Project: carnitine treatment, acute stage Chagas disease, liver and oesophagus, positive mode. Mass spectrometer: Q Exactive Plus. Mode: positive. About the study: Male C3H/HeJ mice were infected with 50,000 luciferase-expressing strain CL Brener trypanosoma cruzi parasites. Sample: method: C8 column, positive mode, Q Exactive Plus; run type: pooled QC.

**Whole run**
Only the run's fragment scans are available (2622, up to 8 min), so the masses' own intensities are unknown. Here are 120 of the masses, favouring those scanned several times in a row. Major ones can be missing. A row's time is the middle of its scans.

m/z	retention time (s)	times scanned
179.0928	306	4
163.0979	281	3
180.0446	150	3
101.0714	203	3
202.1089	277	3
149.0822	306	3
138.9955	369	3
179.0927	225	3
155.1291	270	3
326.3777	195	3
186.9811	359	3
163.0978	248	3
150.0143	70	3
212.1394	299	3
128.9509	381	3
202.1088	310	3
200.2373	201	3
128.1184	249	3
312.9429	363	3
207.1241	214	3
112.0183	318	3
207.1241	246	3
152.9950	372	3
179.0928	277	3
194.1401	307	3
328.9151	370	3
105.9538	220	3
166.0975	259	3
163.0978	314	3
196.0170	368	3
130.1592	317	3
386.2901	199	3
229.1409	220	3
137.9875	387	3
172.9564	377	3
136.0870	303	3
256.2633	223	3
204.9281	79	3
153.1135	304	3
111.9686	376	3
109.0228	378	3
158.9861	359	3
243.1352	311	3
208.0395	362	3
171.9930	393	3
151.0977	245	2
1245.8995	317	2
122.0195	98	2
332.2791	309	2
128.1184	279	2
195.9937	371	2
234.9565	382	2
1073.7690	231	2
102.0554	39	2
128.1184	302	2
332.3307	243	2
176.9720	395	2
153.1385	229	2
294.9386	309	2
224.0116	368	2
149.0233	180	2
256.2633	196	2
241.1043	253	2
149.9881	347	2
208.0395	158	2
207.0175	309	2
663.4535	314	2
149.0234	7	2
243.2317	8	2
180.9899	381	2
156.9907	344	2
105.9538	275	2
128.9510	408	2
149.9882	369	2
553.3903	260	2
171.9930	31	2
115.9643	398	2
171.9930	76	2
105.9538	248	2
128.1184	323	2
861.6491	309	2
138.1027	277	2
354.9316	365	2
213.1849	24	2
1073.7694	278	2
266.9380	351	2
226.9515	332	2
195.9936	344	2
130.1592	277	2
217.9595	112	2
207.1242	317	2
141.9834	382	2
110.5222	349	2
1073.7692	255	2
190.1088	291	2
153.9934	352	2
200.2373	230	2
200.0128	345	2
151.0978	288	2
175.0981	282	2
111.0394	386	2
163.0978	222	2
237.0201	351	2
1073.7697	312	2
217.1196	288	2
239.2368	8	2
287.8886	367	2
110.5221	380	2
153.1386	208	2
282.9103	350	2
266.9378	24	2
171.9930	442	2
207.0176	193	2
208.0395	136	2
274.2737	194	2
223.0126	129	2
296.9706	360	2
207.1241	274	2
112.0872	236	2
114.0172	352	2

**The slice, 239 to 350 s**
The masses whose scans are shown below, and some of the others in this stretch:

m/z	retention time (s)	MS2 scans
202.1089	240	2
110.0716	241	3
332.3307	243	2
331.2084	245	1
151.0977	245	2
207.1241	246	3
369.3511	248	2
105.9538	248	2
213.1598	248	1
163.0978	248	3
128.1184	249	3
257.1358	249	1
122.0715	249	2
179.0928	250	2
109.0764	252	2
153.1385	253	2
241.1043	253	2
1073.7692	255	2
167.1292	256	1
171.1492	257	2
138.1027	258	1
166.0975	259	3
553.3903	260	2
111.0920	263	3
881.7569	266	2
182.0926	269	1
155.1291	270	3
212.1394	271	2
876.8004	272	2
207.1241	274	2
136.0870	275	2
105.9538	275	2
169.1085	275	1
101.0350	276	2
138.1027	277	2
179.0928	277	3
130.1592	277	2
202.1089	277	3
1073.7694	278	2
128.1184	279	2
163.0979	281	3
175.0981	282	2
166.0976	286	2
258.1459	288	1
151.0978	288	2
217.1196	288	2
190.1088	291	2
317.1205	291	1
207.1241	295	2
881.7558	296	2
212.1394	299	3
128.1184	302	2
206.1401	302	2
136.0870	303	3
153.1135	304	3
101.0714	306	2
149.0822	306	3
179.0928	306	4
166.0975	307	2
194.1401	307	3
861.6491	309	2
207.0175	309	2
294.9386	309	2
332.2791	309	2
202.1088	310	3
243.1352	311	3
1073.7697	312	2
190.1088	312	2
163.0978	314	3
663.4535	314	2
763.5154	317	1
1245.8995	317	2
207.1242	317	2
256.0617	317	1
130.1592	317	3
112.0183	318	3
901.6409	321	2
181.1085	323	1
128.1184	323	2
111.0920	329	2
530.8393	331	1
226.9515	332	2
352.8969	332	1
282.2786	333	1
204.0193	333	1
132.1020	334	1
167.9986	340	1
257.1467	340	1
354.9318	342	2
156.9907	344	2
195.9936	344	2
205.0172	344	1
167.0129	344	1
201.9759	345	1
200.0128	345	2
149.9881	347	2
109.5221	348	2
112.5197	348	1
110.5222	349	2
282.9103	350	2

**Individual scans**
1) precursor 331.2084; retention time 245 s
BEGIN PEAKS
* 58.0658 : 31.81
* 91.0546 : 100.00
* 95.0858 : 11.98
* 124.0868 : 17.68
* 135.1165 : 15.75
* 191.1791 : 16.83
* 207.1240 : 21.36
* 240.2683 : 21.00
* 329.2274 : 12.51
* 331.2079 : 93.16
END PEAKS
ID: By mass alone: 135.1165 C10H15+, 124.0868 C6H10N3+, 95.0858 C7H11+, 91.0546 C7H7+, 58.0658 C3H8N+. Tentative formulas, best first: C13H27N6O4+ 0.09.

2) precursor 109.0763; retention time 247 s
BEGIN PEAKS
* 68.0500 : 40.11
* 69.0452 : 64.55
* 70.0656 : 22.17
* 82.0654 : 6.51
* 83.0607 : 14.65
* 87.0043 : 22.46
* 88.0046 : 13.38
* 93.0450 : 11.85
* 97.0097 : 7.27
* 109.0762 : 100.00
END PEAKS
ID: The ion is C6H9N2+.
Assigned peaks: 109.0762 C6H9N2+ precursor; 93.0450 C5H5N2+ (loss of CH4); 83.0607 C4H7N2+ (loss of C2H2); 82.0654 C5H8N+ (loss of HCN); 70.0656 C4H8N+ (loss of C2HN); 69.0452 C3H5N2+ (loss of C3H4); 68.0500 C4H6N+ (loss of C2H3N)

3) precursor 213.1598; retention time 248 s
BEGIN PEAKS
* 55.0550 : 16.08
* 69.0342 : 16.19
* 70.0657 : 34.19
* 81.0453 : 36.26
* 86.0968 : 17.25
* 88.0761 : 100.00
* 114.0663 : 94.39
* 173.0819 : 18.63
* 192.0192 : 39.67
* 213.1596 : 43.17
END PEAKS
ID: The ion is C11H21N2O2+.
Assigned peaks: 213.1596 C11H21N2O2+ precursor; 88.0761 C4H10NO+; 86.0968 C5H12N+; 81.0453 C4H5N2+; 70.0657 C4H8N+; 69.0342 C4H5O+; 55.0550 C4H7+

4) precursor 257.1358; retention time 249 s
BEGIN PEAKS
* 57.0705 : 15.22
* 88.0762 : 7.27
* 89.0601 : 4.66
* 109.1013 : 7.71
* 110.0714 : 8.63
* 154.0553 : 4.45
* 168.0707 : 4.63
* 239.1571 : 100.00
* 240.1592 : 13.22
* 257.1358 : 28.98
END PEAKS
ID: By mass alone: 110.0714 C5H8N3+, 88.0762 C4H10NO+, 57.0705 C4H9+.

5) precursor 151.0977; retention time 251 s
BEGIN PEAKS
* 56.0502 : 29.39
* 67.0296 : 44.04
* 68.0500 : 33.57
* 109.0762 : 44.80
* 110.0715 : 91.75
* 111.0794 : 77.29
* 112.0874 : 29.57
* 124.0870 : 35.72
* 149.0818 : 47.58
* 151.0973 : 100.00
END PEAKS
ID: The ion is C7H11N4+.
Assigned peaks: 151.0973 C7H11N4+ precursor; 124.0870 C6H10N3+ (loss of HCN); 112.0874 C5H10N3+ (loss of C2HN); 110.0715 C5H8N3+ (loss of C2H3N); 109.0762 C6H9N2+ (loss of CH2N2); 68.0500 C4H6N+ (loss of C3H5N3); 67.0296 C3H3N2+ (loss of C4H8N2); 56.0502 C3H6N+ (loss of C4H5N3)

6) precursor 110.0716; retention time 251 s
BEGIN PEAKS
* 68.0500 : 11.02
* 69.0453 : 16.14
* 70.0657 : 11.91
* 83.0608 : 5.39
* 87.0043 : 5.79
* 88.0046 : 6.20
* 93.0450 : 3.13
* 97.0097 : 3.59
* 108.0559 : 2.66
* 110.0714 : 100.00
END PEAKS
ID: The ion is C5H8N3+.
Assigned peaks: 110.0714 C5H8N3+ precursor; 93.0450 C5H5N2+ (loss of NH3); 83.0608 C4H7N2+ (loss of HCN); 70.0657 C4H8N+ (loss of CN2); 69.0453 C3H5N2+ (loss of C2H3N); 68.0500 C4H6N+ (loss of CH2N2)

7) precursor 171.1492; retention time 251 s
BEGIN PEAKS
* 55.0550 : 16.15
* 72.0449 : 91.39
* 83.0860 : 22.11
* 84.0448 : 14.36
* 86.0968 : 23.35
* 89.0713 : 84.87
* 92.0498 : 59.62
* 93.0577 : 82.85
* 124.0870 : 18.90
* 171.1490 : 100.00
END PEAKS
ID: Likely formula C9H18N2O ([M+H]+, ion C9H19N2O+).
Assigned peaks: 171.1490 C9H19N2O+ precursor; 93.0577 C6H7N+•; 92.0498 C6H6N+; 89.0713 C3H9N2O+ (loss of C6H10); 86.0968 C5H12N+ (loss of C4H7NO); 84.0448 C4H6NO+ (loss of C5H13N); 83.0860 C6H11+ (loss of C3H8N2O); 72.0449 C3H6NO+ (loss of C6H13N); 55.0550 C4H7+
Possible structures for C9H18N2O [M+H]+ (probability): 3-Cyclohexyl-1,1-dimethylurea, CN(C)C(=O)NC1CCCCC1, p=36%; none of these, p=64%

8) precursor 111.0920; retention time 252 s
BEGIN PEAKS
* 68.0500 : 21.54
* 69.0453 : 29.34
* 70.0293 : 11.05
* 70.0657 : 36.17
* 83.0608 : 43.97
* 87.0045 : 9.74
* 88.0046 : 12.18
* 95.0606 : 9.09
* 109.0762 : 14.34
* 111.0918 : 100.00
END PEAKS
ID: The ion is C6H11N2+.
Assigned peaks: 111.0918 C6H11N2+ precursor; 95.0606 C5H7N2+ (loss of CH4); 83.0608 C4H7N2+ (loss of C2H4); 70.0657 C4H8N+ (loss of C2H3N); 69.0453 C3H5N2+ (loss of C3H6); 68.0500 C4H6N+ (loss of C2H5N)

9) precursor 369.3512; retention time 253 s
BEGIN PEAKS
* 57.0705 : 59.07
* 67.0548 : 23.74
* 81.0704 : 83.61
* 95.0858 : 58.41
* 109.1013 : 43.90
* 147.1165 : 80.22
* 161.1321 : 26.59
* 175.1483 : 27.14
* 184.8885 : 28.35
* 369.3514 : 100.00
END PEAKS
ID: The ion is C27H45+. Class: Steroids and steroid derivatives.
Assigned peaks: 369.3514 C27H45+ precursor; 175.1483 C13H19+; 161.1321 C12H17+; 147.1165 C11H15+; 109.1013 C8H13+; 95.0858 C7H11+; 81.0704 C6H9+; 67.0548 C5H7+; 57.0705 C4H9+

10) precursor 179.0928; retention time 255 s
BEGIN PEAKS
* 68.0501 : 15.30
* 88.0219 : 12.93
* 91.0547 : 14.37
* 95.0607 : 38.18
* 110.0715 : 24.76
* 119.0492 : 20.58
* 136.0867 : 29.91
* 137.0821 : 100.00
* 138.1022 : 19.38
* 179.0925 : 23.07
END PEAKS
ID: The ion is C8H11N4O+.
Assigned peaks: 179.0925 C8H11N4O+ precursor; 137.0821 C6H9N4+ (loss of C2H2O); 136.0867 C7H10N3+ (loss of HNCO); 110.0715 C5H8N3+ (loss of C3H3NO); 95.0607 C5H7N2+ (loss of C3H4N2O); 68.0501 C4H6N+

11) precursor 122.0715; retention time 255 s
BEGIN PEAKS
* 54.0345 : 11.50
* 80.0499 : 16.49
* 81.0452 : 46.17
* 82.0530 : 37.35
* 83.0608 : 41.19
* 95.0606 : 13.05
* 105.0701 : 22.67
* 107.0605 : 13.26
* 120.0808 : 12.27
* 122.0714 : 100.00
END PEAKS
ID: The ion is C6H8N3+.
Assigned peaks: 122.0714 C6H8N3+ precursor; 95.0606 C5H7N2+ (loss of HCN); 83.0608 C4H7N2+ (loss of C2HN); 81.0452 C4H5N2+ (loss of C2H3N); 80.0499 C5H6N+ (loss of CH2N2); 54.0345 C3H4N+ (loss of C3H4N2)

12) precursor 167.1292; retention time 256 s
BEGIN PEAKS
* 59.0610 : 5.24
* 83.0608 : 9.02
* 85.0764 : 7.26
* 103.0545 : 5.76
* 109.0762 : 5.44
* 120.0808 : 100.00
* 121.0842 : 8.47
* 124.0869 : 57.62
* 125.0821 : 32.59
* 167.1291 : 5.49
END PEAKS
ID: The ion is C8H15N4+.

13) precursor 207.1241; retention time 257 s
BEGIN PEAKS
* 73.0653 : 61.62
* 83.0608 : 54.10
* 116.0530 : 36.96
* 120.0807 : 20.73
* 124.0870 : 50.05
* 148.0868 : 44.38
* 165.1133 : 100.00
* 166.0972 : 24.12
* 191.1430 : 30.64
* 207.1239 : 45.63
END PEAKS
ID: Tentative composition C10H15N4O+.
Assigned peaks: 207.1239 C10H15N4O+ precursor; 166.0972 C8H12N3O+ (loss of C2H3N); 165.1133 C8H13N4+ (loss of C2H2O); 148.0868 C8H10N3+ (loss of C2H5NO); 124.0870 C6H10N3+ (loss of C4H5NO); 120.0807 C8H10N+ (loss of C2H5N3O); 83.0608 C4H7N2+; 73.0653 C4H9O+

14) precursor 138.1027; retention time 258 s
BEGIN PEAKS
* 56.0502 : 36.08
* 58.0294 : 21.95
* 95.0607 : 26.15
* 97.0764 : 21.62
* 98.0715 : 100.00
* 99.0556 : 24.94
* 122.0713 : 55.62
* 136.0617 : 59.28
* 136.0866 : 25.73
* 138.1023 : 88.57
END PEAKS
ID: The ion is C7H12N3+.
Assigned peaks: 138.1023 C7H12N3+ precursor; 122.0713 C6H8N3+ (loss of CH4); 98.0715 C4H8N3+ (loss of C3H4); 97.0764 C5H9N2+ (loss of C2H3N); 95.0607 C5H7N2+ (loss of C2H5N); 56.0502 C3H6N+ (loss of C4H6N2)

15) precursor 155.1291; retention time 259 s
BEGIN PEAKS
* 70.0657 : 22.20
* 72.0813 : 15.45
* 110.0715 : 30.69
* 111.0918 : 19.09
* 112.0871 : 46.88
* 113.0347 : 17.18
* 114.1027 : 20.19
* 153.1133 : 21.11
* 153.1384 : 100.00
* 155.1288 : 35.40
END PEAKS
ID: The ion is C7H15N4+.
Assigned peaks: 155.1288 C7H15N4+ precursor; 114.1027 C5H12N3+ (loss of C2H3N); 112.0871 C5H10N3+ (loss of C2H5N); 111.0918 C6H11N2+ (loss of CH4N2); 110.0715 C5H8N3+ (loss of C2H7N); 72.0813 C4H10N+ (loss of C3H5N3); 70.0657 C4H8N+ (loss of C3H7N3)

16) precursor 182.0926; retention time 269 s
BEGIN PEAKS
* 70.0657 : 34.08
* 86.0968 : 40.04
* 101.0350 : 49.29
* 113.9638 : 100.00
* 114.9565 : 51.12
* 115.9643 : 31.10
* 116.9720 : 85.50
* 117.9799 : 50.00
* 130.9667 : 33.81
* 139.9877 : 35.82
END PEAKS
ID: Tentative composition C8H12N3O2+. The call may need more than this one scan. Some main peaks are unassigned, so the spectrum may be mixed.

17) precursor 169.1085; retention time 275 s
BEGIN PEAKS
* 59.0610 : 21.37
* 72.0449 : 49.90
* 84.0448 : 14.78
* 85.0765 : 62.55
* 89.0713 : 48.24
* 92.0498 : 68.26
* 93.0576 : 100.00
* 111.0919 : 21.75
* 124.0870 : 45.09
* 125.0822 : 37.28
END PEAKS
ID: Likely formula C7H12N4O ([M+H]+, ion C7H13N4O+).
Assigned peaks: 125.0822 C5H9N4+ (loss of C2H4O); 124.0870 C6H10N3+ (loss of CH3NO); 111.0919 C6H11N2+ (loss of CH2N2O); 93.0576 C6H7N+•; 92.0498 C6H6N+ (loss of CH7N3O); 89.0713 C3H9N2O+ (loss of C4H4N2); 85.0765 C4H9N2+ (loss of C3H4N2O); 84.0448 C4H6NO+ (loss of C3H7N3); 72.0449 C3H6NO+ (loss of C4H7N3); 59.0610 C2H7N2+

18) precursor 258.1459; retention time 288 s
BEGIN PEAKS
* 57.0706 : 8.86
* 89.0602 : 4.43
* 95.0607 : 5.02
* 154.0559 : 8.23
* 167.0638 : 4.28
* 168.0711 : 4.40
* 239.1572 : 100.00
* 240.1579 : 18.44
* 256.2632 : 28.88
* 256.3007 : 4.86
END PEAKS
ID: By mass alone: 95.0607 C5H7N2+, 57.0706 C4H9+.

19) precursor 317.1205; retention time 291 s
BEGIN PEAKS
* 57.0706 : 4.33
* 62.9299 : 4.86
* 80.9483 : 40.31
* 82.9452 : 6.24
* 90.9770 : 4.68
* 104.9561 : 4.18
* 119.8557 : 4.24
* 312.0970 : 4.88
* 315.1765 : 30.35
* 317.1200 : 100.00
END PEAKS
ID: By mass alone: 57.0706 C4H9+.

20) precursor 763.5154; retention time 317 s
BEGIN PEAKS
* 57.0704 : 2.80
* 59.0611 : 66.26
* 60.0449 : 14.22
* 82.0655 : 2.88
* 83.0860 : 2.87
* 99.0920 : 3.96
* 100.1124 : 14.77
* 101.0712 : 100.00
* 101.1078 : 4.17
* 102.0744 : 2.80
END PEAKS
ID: By mass alone: 101.0712 C4H9N2O+, 100.1124 C6H14N+, 60.0449 C2H6NO+, 59.0611 C2H7N2+.

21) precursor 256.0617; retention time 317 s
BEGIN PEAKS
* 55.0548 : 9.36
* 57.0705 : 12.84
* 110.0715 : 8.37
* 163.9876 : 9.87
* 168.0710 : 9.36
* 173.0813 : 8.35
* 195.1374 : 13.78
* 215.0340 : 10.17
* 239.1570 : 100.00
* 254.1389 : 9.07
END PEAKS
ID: By mass alone: 55.0548 C4H7+.

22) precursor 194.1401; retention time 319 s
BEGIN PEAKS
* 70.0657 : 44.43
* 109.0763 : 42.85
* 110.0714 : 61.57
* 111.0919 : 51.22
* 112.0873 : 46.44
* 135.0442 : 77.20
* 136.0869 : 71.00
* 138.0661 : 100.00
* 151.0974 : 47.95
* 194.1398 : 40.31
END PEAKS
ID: Tentative composition C9H16N5+.
Assigned peaks: 194.1398 C9H16N5+ precursor; 151.0974 C7H11N4+ (loss of C2H5N); 136.0869 C7H10N3+ (loss of C2H6N2); 112.0873 C5H10N3+ (loss of C4H6N2); 111.0919 C6H11N2+ (loss of C3H5N3); 110.0714 C5H8N3+ (loss of C4H8N2); 109.0763 C6H9N2+ (loss of C3H7N3); 70.0657 C4H8N+

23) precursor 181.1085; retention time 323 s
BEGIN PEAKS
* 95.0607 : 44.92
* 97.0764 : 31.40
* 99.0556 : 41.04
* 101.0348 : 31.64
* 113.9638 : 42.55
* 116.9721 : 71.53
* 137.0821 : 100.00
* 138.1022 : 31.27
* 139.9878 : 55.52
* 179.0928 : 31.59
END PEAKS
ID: Tentative composition C8H13N4O+.
Assigned peaks: 138.1022 C7H12N3+ (loss of HNCO); 137.0821 C6H9N4+ (loss of C2H4O); 99.0556 C4H7N2O+ (loss of C4H6N2); 97.0764 C5H9N2+ (loss of C3H4N2O); 95.0607 C5H7N2+ (loss of C3H6N2O)

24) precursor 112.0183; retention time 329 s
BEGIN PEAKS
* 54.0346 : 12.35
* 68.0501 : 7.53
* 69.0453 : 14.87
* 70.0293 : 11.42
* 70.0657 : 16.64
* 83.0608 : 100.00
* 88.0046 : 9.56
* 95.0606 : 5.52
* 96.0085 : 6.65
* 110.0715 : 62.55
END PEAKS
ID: No confident match or formula.

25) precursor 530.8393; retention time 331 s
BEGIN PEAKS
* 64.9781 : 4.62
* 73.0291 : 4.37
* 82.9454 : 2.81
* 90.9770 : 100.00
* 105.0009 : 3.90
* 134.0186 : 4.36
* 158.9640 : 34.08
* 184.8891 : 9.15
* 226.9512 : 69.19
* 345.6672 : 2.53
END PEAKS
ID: Reads as salt cluster ion (C5H9O12Cl2Na7K+).

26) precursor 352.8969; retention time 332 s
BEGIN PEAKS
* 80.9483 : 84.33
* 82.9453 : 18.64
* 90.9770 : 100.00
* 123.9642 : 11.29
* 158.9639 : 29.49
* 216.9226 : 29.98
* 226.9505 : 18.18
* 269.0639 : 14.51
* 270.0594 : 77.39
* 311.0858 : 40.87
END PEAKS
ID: Reads as salt cluster ion (C4H4O8ClNa6+).

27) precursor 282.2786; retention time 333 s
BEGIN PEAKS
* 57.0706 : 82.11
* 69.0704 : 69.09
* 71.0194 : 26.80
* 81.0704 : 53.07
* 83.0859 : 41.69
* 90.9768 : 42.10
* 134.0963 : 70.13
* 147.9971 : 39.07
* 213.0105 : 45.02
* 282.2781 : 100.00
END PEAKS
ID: The ion is C18H36NO+.

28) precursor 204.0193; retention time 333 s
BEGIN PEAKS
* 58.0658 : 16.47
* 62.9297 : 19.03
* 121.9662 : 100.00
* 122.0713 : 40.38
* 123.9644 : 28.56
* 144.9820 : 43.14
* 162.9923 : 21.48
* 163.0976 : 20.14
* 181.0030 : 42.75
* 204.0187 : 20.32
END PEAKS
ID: Unknown.

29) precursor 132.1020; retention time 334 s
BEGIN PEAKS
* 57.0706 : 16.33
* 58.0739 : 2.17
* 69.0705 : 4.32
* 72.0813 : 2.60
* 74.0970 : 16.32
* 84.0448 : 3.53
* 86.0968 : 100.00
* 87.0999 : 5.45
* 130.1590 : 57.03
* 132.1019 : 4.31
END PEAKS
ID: Tentatively Leucine, CC(C)CC(N)C(=O)O or a related isomer (C6H13NO2, [M+H]+).
Assigned peaks: 132.1019 C6H14NO2+ precursor; 86.0968 C5H12N+ (loss of CH2O2); 74.0970 C4H12N+ (loss of C2H2O2); 69.0705 C5H9+ (loss of CH5NO2); 57.0706 C4H9+ (loss of C2H5NO2)

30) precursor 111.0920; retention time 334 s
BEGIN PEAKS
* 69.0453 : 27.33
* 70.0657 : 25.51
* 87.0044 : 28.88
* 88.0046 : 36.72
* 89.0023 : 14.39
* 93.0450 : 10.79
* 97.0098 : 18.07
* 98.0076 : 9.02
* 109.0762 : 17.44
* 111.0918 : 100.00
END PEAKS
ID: The ion is C6H11N2+. A better scan would help confirm this.

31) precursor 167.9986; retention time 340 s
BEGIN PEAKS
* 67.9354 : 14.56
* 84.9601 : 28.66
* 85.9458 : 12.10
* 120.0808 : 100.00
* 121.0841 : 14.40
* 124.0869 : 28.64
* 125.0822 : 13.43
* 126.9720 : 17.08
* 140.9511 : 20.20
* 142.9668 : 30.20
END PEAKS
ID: Reads as inorganic or metal-containing ion.

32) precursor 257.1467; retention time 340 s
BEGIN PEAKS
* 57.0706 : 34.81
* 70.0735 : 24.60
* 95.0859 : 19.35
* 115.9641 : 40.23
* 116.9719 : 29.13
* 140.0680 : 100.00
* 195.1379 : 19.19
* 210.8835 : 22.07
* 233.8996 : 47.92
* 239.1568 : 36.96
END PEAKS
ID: By mass alone: 57.0706 C4H9+.

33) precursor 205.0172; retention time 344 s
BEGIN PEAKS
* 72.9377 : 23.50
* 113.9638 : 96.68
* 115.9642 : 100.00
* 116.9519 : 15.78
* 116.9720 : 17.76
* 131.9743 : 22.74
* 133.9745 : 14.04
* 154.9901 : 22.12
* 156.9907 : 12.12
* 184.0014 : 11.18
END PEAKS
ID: Reads as inorganic or metal-containing ion.

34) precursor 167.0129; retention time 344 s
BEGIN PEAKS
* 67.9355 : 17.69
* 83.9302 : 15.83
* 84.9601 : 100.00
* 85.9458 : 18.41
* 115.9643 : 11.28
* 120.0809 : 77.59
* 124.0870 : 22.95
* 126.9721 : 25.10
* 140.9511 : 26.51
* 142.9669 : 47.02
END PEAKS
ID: Reads as inorganic or metal-containing ion.

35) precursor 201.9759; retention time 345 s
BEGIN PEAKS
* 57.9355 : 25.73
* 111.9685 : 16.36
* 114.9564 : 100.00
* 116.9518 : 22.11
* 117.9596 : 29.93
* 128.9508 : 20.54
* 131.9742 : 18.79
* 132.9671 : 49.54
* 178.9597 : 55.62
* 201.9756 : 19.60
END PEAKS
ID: Reads as inorganic or metal-containing ion.

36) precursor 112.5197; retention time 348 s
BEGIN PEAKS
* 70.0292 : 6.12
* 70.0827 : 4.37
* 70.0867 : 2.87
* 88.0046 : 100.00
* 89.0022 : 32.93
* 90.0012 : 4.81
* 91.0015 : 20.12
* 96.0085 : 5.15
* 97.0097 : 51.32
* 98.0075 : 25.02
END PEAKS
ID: Unknown.

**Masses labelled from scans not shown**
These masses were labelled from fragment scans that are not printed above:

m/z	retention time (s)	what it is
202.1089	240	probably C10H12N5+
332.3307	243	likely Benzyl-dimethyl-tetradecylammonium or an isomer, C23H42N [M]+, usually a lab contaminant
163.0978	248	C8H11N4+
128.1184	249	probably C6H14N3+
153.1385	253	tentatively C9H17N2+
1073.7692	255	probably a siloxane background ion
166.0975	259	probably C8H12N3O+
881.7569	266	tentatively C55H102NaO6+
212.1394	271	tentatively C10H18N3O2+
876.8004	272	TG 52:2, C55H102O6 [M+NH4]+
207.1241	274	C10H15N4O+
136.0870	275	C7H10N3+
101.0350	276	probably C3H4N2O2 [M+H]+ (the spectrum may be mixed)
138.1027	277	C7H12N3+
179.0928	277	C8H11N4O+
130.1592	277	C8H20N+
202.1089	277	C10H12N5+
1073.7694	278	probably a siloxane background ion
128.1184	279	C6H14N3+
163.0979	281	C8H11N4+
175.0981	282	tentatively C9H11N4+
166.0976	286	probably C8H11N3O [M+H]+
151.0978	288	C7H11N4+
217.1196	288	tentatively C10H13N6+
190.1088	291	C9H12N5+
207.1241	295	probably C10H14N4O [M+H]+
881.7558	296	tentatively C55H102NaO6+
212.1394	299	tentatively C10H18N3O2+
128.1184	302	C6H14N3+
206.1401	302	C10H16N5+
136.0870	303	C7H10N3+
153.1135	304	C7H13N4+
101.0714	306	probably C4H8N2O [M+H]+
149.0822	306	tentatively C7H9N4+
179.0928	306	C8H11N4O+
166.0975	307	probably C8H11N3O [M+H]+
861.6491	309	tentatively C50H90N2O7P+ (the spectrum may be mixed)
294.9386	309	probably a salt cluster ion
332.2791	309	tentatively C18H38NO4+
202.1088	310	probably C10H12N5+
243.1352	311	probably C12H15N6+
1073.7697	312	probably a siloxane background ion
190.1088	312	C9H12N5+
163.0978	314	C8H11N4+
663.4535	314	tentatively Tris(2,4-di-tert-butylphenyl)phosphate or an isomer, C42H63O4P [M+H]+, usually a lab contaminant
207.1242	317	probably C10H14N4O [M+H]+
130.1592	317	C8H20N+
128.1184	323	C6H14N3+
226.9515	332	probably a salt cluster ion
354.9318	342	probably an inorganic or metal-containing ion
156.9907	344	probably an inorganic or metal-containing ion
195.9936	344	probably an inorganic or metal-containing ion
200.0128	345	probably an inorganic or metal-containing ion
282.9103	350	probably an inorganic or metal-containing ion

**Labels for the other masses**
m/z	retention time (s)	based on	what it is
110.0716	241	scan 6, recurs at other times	C5H8N3+ (perhaps background, or a peak's tail)
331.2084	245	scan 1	unassigned
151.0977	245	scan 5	C7H11N4+
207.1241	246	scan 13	tentatively C10H15N4O+
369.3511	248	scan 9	C27H45+
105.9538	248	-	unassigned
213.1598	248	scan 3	C11H21N2O2+
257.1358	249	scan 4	unassigned
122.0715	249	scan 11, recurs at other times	C6H8N3+ (perhaps background, or a peak's tail)
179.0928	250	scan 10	C8H11N4O+
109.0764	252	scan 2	C6H9N2+
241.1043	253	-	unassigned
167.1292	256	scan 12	probably C8H15N4+
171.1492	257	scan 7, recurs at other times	probably C9H18N2O [M+H]+ (perhaps background, or a peak's tail)
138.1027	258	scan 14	C7H12N3+
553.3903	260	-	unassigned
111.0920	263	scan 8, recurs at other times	C6H11N2+ (perhaps background, or a peak's tail)
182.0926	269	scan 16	tentatively C8H12N3O2+ (the spectrum may be mixed)
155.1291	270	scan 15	C7H15N4+
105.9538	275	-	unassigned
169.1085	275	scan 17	probably C7H12N4O [M+H]+
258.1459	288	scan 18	unassigned
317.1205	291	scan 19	unassigned
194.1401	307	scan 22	tentatively C9H16N5+
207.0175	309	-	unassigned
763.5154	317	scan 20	unassigned
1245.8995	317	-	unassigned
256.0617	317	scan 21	unassigned
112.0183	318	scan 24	unassigned
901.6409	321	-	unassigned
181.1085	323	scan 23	tentatively C8H13N4O+
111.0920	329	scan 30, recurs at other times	probably C6H11N2+ (perhaps background, or a peak's tail)
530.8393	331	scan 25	probably a salt cluster ion
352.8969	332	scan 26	probably a salt cluster ion
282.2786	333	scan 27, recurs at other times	probably C18H36NO+ (perhaps background, or a peak's tail)
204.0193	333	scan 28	unassigned
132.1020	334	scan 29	tentatively Leucine or an isomer, C6H13NO2 [M+H]+
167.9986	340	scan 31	probably an inorganic or metal-containing ion
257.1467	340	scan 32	unassigned
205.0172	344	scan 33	probably an inorganic or metal-containing ion
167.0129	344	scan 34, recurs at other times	probably an inorganic or metal-containing ion (perhaps background, or a peak's tail)
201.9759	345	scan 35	probably an inorganic or metal-containing ion
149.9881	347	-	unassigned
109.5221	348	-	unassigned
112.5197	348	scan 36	unassigned
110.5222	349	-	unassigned